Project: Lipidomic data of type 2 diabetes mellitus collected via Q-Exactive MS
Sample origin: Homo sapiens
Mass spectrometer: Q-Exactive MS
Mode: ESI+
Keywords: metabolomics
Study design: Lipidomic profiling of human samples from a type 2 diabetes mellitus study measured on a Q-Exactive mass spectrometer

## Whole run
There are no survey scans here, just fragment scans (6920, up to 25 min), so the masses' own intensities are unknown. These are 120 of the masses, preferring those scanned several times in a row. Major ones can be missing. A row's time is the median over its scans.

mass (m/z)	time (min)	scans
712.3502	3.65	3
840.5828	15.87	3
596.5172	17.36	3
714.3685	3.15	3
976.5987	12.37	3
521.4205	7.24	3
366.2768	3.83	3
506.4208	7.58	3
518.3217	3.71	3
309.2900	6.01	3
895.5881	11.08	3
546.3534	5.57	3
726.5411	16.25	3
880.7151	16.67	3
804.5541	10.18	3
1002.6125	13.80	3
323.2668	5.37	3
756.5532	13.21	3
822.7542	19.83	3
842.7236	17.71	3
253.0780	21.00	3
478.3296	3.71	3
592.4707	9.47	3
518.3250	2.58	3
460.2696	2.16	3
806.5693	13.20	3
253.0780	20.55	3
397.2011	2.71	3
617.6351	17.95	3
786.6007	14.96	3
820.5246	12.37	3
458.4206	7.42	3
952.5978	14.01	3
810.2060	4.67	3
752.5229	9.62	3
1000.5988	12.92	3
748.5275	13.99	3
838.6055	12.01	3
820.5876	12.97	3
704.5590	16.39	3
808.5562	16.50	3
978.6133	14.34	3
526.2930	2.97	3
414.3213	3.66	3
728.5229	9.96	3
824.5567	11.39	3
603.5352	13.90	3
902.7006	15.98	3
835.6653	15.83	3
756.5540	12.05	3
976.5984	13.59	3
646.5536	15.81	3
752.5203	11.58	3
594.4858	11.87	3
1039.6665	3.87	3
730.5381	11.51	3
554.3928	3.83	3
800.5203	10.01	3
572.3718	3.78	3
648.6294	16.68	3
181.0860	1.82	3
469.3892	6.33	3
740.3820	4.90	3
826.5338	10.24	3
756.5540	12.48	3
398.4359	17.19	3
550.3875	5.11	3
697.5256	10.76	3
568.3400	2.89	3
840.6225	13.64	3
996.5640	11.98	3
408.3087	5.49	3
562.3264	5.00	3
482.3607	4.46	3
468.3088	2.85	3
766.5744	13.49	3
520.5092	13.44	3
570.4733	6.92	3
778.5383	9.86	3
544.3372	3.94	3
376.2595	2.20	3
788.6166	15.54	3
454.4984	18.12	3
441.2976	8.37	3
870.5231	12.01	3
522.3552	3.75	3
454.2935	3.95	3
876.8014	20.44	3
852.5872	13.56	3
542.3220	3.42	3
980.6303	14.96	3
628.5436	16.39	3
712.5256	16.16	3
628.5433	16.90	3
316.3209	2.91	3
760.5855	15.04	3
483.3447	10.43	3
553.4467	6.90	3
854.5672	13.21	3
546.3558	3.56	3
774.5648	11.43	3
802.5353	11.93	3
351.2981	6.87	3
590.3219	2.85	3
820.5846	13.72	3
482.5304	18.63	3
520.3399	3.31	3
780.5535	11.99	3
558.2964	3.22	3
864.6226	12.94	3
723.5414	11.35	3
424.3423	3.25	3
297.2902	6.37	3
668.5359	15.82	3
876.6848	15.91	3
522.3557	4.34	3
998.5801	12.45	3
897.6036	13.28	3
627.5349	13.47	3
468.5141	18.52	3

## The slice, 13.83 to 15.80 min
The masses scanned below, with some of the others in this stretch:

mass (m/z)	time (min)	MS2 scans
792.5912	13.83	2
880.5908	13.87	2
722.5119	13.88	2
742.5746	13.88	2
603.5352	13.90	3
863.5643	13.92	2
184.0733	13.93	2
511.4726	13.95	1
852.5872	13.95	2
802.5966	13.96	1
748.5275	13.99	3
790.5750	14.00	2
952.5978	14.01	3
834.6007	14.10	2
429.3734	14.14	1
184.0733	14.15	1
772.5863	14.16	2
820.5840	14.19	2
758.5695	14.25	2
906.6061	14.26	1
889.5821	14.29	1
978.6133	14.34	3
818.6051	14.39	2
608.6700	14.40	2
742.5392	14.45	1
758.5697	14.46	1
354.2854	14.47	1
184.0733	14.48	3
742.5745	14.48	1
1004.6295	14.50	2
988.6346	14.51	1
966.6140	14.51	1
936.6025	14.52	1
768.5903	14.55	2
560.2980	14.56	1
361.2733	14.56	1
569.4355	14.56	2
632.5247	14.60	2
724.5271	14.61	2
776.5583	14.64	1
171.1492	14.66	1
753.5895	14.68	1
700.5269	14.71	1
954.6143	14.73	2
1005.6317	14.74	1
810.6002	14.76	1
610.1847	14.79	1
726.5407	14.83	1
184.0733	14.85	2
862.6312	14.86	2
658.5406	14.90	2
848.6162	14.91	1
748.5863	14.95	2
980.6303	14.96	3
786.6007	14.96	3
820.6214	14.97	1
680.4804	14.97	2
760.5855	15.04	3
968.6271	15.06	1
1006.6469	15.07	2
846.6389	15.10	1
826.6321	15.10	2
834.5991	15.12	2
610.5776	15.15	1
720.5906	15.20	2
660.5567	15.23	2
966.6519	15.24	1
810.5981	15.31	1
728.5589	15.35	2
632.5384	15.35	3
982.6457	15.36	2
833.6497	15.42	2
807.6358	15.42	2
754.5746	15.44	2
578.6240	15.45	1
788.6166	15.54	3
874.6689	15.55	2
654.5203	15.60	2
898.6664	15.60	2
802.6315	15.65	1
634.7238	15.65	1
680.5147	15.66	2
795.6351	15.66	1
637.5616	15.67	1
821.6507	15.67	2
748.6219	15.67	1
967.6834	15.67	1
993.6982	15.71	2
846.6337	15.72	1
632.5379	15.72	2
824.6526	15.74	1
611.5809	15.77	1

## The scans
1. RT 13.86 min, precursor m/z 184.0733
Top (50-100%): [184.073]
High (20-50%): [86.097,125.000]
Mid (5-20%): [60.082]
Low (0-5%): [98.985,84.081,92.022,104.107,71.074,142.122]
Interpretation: Ion formula C5H15NO4P+; adduct and structure open.

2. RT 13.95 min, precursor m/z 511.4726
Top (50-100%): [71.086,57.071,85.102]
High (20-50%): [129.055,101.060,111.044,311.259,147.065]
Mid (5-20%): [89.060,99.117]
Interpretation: Assigned ions: 129.055 C6H9O3+, 111.044 C6H7O2+, 101.060 C5H9O2+, 85.102 C6H13+, 71.086 C5H11+, 57.071 C4H9+. Ion formula C32H63O4+; adduct and structure open. Class: Fatty Acyls.

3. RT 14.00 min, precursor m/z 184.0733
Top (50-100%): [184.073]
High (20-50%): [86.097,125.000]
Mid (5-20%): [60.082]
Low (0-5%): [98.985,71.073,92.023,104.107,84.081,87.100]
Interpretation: Assigned product ions: 125.000 C2H6O4P+, 86.097 C5H12N+. Ion formula C5H15NO4P+; adduct and structure open. Possibly formed in the source.

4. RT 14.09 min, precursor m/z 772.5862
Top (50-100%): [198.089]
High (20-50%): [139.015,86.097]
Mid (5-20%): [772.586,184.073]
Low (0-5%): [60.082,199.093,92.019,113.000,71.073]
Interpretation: Ion formula C43H83NO8P+; adduct and structure open. Class: Glycerophospholipids.
Candidates for C43H83NO8P [M]+, with the chance of each:
- 0.16 CCCCCC=CCC=CCCCCCCCC(=O)OC(COC(=O)CCCCCCCCCCCCCCC)COP(=O)(OC)OCC[N+](C)(C)C (in silico)
- 0.84 something else

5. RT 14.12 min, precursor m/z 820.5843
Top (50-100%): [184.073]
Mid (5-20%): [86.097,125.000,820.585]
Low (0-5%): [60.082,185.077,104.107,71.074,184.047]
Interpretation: Assigned product ions: 184.073 C5H15NO4P+, 125.000 C2H6O4P+, 86.097 C5H12N+. Ion formula C47H83NO8P+; adduct and structure open. Class: Glycerophospholipids.

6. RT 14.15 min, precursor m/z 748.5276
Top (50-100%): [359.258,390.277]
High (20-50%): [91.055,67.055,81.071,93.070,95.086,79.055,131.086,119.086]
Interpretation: Ion formula C43H75NO7P+; adduct and structure open. Class: Glycerophospholipids.

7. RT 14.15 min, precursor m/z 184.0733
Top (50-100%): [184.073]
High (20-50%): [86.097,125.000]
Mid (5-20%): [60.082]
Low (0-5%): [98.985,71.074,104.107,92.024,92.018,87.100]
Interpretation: Ion formula C5H15NO4P+; adduct and structure open.

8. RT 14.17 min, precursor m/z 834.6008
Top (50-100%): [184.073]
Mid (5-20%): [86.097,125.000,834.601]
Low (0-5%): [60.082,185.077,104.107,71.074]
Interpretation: phosphatidylcholine; PC 40:6; C48H84NO8P; [M+H]+.

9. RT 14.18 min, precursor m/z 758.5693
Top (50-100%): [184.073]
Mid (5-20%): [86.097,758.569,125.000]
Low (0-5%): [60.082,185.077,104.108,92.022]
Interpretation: Fragment formulas: 184.073 C5H15NO4P+, 86.097 C5H12N+. Lipid: PC 34:2 (C42H80NO8P, [M+H]+). Only the total of carbons and double bonds is known.

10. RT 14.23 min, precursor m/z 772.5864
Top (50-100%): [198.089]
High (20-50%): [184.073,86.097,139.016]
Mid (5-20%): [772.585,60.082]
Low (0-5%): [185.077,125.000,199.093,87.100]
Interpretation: Ion formula C43H83NO8P+; adduct and structure open. Class: Glycerophospholipids.
Candidates for C43H83NO8P [M]+, with the chance of each:
- 0.16 CCCCCC=CCC=CCCCCCCCC(=O)OC(COC(=O)CCCCCCCCCCCCCCC)COP(=O)(OC)OCC[N+](C)(C)C (in silico)
- 0.84 something else

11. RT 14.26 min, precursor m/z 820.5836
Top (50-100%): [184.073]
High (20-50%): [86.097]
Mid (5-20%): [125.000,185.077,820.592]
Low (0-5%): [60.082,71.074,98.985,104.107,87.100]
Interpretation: Fragments: 184.073 C5H15NO4P+, 125.000 C2H6O4P+, 86.097 C5H12N+. Ion formula C47H83NO8P+; adduct and structure open. Class: Glycerophospholipids.

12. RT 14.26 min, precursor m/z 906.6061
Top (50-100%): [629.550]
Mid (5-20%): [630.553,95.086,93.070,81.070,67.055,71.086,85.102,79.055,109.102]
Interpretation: Fragment formulas: 95.086 C7H11+, 93.070 C7H9+, 81.070 C6H9+. [M+NH4]+ of PI 38:3, C47H85O13P (rule-based lipid annotation).

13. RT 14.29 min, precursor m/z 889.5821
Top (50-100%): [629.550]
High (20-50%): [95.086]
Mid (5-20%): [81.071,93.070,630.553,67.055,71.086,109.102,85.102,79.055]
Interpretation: Appears at about the same time as scan 12, and the two masses fit one molecule, C47H85O13P, as [M+NH4]+ there and [M+H]+ here. That would make the ion C47H86O13P+.

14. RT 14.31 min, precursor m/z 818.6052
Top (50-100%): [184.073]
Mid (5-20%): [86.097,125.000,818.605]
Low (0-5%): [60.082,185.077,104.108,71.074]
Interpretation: Level 3: PC O-40:7 | C48H84NO7P | [M+H]+.

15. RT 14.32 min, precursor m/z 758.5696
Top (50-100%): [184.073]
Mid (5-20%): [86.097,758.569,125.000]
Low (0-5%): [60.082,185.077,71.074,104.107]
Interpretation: [M+H]+ of PC 34:2, C42H80NO8P (rule-based lipid annotation). Sum composition; the individual chains are not resolved.

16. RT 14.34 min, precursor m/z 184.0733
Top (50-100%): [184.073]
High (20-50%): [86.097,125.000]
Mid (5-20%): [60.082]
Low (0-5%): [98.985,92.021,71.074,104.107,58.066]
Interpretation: Ion formula C5H15NO4P+; adduct and structure open. Possibly formed in the source.

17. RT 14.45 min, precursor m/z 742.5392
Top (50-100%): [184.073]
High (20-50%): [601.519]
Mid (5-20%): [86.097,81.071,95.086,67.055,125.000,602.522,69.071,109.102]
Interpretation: Peaks explained: 184.073 C5H15NO4P+, 86.097 C5H12N+, 81.071 C6H9+. Ion formula C41H77NO8P+; adduct and structure open. Class: Glycerophospholipids.

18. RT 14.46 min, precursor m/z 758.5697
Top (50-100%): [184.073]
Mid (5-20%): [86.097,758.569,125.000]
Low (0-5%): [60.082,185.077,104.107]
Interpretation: phosphatidylcholine; PC 34:2; C42H80NO8P; [M+H]+. Sum composition; the individual chains are not resolved.

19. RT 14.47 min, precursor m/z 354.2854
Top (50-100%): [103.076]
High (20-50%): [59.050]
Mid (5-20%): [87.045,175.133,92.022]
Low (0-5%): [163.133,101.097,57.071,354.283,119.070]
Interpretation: C17H40NO6+; most likely C17H36O6 as [M+NH4]+. No structure assigned. Class: Organooxygen compounds.
Candidates for C17H36O6 [M+NH4]+, with the chance of each:
- 0.42 CCCCOCCOCCOCOCCOCCOCCCC
- 0.58 something else

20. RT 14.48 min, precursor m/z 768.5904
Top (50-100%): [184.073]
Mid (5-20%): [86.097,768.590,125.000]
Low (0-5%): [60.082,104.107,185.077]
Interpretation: Level 3: PC O-36:4 | C44H82NO7P | [M+H]+.

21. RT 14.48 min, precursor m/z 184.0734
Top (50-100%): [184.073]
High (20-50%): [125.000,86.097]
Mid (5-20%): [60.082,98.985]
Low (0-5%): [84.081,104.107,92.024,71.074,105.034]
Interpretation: Ion formula C5H15NO4P+; adduct and structure open. Possibly formed in the source.

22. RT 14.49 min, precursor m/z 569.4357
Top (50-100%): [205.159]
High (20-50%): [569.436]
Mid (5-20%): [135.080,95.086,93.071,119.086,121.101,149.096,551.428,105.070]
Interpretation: Peaks explained: 205.159 C14H21O+, 135.080 C9H11O+, 95.086 C7H11+. Ion formula C40H57O2+; adduct and structure open. Class: Prenol lipids.

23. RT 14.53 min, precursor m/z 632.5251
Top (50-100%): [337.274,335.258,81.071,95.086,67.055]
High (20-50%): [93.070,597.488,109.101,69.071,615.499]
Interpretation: [M+NH4]+ of DG 18:2_18:3, C39H66O5 (rule-based lipid annotation).

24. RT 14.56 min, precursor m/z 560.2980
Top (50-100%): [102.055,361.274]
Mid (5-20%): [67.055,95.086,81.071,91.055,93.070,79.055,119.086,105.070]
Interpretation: Fragment formulas: 102.055 C4H8NO2+, 95.086 C7H11+, 93.070 C7H9+, 91.055 C7H7+, 81.071 C6H9+, 67.055 C5H7+. C27H47NO9P+; most likely C27H46NO9P as [M+H]+. No structure assigned. Class: Glycerophospholipids.

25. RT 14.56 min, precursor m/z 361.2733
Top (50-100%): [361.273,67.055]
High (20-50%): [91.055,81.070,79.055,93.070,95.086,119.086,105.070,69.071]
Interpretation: Fragments: 95.086 C7H11+, 93.070 C7H9+, 91.055 C7H7+, 81.070 C6H9+, 79.055 C6H7+, 67.055 C5H7+. Ion formula C23H37O3+; adduct and structure open.

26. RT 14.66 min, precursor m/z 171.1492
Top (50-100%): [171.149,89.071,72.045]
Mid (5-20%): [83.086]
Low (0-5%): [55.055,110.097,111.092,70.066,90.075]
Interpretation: C9H19N2O+; most likely C9H18N2O as [M+H]+. No structure assigned.
Candidates for C9H18N2O [M+H]+, with the chance of each:
- 0.28 3-Cyclohexyl-1,1-dimethylurea, CN(C)C(=O)NC1CCCCC1
- 0.72 something else

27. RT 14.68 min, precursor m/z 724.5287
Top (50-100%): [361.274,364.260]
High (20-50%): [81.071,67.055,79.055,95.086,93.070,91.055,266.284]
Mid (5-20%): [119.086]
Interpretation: [M+H]+ of PE O-36:5, C41H74NO7P.

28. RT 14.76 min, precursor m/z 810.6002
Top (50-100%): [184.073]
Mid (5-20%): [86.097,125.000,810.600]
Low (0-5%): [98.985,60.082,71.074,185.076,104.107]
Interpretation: Assigned product ions: 184.073 C5H15NO4P+, 86.097 C5H12N+. PC 38:4, C46H84NO8P, [M+H]+; phosphatidylcholine by its class-specific fragments.

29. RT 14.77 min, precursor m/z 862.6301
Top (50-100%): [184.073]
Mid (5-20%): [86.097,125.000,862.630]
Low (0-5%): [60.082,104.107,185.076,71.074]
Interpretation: Lipid: PC 42:6 (C50H88NO8P, [M+H]+).

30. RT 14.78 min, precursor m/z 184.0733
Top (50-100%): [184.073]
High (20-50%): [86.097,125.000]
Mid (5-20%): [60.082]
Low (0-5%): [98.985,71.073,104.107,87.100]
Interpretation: Ion formula C5H15NO4P+; adduct and structure open. Possibly formed in the source.

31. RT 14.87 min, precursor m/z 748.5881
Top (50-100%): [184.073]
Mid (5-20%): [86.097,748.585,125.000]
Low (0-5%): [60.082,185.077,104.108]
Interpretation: Fragments are those of a phosphatidylcholine. Mass fits PC 33:0, C41H82NO8P, as [M+H]+.

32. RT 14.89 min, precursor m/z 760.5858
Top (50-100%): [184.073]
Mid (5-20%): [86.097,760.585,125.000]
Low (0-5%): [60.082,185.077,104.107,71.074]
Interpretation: Lipid: PC 34:1 (C42H82NO8P, [M+H]+).

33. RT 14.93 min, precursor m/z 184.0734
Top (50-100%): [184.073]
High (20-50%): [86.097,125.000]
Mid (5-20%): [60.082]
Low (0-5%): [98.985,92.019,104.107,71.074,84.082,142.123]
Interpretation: Peaks explained: 125.000 C2H6O4P+, 98.985 H4O4P+, 86.097 C5H12N+, 60.082 C3H10N+. Ion formula C5H15NO4P+; adduct and structure open. Possibly formed in the source.

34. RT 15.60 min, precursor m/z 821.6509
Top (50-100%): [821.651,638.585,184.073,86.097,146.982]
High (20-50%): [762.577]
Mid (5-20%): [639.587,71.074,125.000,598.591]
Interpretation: Fragment formulas: 598.591 C39H77NNaO+, 146.982 C2H5NaO4P+, 86.097 C5H12N+. Ion formula C46H91N2NaO6P+; adduct and structure open. Class: Sphingolipids.

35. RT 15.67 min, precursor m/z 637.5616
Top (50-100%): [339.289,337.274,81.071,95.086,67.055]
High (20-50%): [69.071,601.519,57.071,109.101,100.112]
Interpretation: Small ions: 109.101 C8H13+, 95.086 C7H11+, 81.071 C6H9+, 69.071 C5H9+, 67.055 C5H7+. No formula scored well. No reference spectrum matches.

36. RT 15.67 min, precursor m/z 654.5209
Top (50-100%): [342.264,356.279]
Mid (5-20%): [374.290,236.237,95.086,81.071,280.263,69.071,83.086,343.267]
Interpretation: Small ions: 95.086 C7H11+, 83.086 C6H11+, 81.071 C6H9+, 69.071 C5H9+. No formula scored well. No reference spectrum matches.

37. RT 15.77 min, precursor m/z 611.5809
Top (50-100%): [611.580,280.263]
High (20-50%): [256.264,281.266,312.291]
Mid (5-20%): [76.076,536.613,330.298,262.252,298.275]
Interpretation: Small ions: 76.076 C3H10NO+. No formula scored well. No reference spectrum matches.

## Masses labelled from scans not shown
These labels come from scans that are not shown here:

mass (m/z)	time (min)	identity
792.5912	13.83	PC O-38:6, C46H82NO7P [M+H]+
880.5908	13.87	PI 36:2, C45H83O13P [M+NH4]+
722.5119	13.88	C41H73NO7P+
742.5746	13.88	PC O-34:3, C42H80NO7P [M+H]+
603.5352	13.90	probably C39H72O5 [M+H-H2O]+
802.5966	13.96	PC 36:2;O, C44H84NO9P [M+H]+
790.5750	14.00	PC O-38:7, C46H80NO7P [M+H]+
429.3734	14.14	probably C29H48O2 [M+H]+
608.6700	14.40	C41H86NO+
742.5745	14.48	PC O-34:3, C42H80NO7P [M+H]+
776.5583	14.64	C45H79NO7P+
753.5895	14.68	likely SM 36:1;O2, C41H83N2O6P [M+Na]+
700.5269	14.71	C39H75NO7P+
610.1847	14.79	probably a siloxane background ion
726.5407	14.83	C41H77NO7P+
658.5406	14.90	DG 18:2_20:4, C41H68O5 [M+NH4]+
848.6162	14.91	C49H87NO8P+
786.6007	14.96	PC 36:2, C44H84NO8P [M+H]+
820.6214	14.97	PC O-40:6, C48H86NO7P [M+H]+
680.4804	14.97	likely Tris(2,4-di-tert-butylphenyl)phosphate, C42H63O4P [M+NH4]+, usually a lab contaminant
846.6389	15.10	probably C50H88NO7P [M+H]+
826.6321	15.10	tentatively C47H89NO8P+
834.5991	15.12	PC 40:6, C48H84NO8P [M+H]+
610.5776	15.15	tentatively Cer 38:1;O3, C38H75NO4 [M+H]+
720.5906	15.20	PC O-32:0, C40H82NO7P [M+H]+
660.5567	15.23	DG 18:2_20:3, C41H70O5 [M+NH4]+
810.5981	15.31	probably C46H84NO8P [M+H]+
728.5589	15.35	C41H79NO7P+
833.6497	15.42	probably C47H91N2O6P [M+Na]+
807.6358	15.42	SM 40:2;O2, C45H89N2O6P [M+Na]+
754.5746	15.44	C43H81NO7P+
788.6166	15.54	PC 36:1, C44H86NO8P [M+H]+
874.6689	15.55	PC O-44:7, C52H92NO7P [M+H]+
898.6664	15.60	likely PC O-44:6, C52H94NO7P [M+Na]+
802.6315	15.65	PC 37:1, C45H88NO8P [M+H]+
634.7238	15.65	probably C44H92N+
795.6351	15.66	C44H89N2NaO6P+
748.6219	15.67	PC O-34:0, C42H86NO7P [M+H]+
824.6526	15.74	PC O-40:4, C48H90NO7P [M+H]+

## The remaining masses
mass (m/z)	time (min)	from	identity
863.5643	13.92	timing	probably [M+H]+ of the molecule that gives 880.5908 (PI 36:2)
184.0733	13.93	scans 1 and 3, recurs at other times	C5H15NO4P+ (perhaps background, or a peak's tail)
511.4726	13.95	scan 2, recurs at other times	C32H63O4+ (perhaps background, or a peak's tail)
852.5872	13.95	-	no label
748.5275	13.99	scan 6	C43H75NO7P+
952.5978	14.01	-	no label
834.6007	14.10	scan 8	PC 40:6, C48H84NO8P [M+H]+
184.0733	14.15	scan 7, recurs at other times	C5H15NO4P+ (perhaps background, or a peak's tail)
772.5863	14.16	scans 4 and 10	C43H83NO8P+
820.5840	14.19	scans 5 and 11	C47H83NO8P+
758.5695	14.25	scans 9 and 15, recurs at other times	PC 34:2, C42H80NO8P [M+H]+ (perhaps background, or a peak's tail)
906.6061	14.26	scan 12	PI 38:3, C47H85O13P [M+NH4]+
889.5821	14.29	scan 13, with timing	probably [M+H]+ of the molecule that gives 906.6061 (PI 38:3)
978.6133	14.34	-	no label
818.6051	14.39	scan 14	PC O-40:7, C48H84NO7P [M+H]+
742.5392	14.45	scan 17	C41H77NO8P+
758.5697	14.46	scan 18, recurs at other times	PC 34:2, C42H80NO8P [M+H]+ (perhaps background, or a peak's tail)
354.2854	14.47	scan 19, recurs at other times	probably C17H36O6 [M+NH4]+ (perhaps background, or a peak's tail)
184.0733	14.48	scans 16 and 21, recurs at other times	C5H15NO4P+ (perhaps background, or a peak's tail)
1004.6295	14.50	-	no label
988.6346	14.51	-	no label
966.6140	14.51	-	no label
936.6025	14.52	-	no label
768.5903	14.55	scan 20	PC O-36:4, C44H82NO7P [M+H]+
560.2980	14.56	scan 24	probably C27H46NO9P [M+H]+
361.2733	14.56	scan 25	C23H37O3+
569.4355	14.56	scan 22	C40H57O2+
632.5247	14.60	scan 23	DG 18:2_18:3, C39H66O5 [M+NH4]+
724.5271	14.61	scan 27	PE O-36:5, C41H74NO7P [M+H]+
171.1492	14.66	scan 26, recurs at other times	probably C9H18N2O [M+H]+ (perhaps background, or a peak's tail)
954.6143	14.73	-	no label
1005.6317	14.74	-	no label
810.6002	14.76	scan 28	PC 38:4, C46H84NO8P [M+H]+
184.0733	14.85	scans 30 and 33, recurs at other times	C5H15NO4P+ (perhaps background, or a peak's tail)
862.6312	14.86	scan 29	PC 42:6, C50H88NO8P [M+H]+
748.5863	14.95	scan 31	PC 33:0, C41H82NO8P [M+H]+
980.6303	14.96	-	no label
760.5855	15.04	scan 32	PC 34:1, C42H82NO8P [M+H]+
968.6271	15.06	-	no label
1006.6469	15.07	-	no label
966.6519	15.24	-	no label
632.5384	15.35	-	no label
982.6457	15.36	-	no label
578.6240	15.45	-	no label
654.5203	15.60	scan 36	no label
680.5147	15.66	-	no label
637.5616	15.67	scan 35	no label
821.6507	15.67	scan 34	C46H91N2NaO6P+
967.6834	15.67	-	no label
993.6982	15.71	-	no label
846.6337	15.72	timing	probably [M+Na]+ of the molecule that gives 824.6526 (PC O-40:4)
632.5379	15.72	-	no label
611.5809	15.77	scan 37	no label

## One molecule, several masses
- At 13.87 min, 2 masses probably come from one molecule, PI 36:2 (C45H83O13P): 880.5908 [M+NH4]+ and 863.5643 [M+H]+.
- At 14.26 min, 2 masses probably come from one molecule, PI 38:3 (C47H85O13P): 906.6061 [M+NH4]+ and 889.5821 [M+H]+.
- At 15.74 min, 2 masses probably come from one molecule, PC O-40:4 (C48H90NO7P): 824.6526 [M+H]+ and 846.6337 [M+Na]+.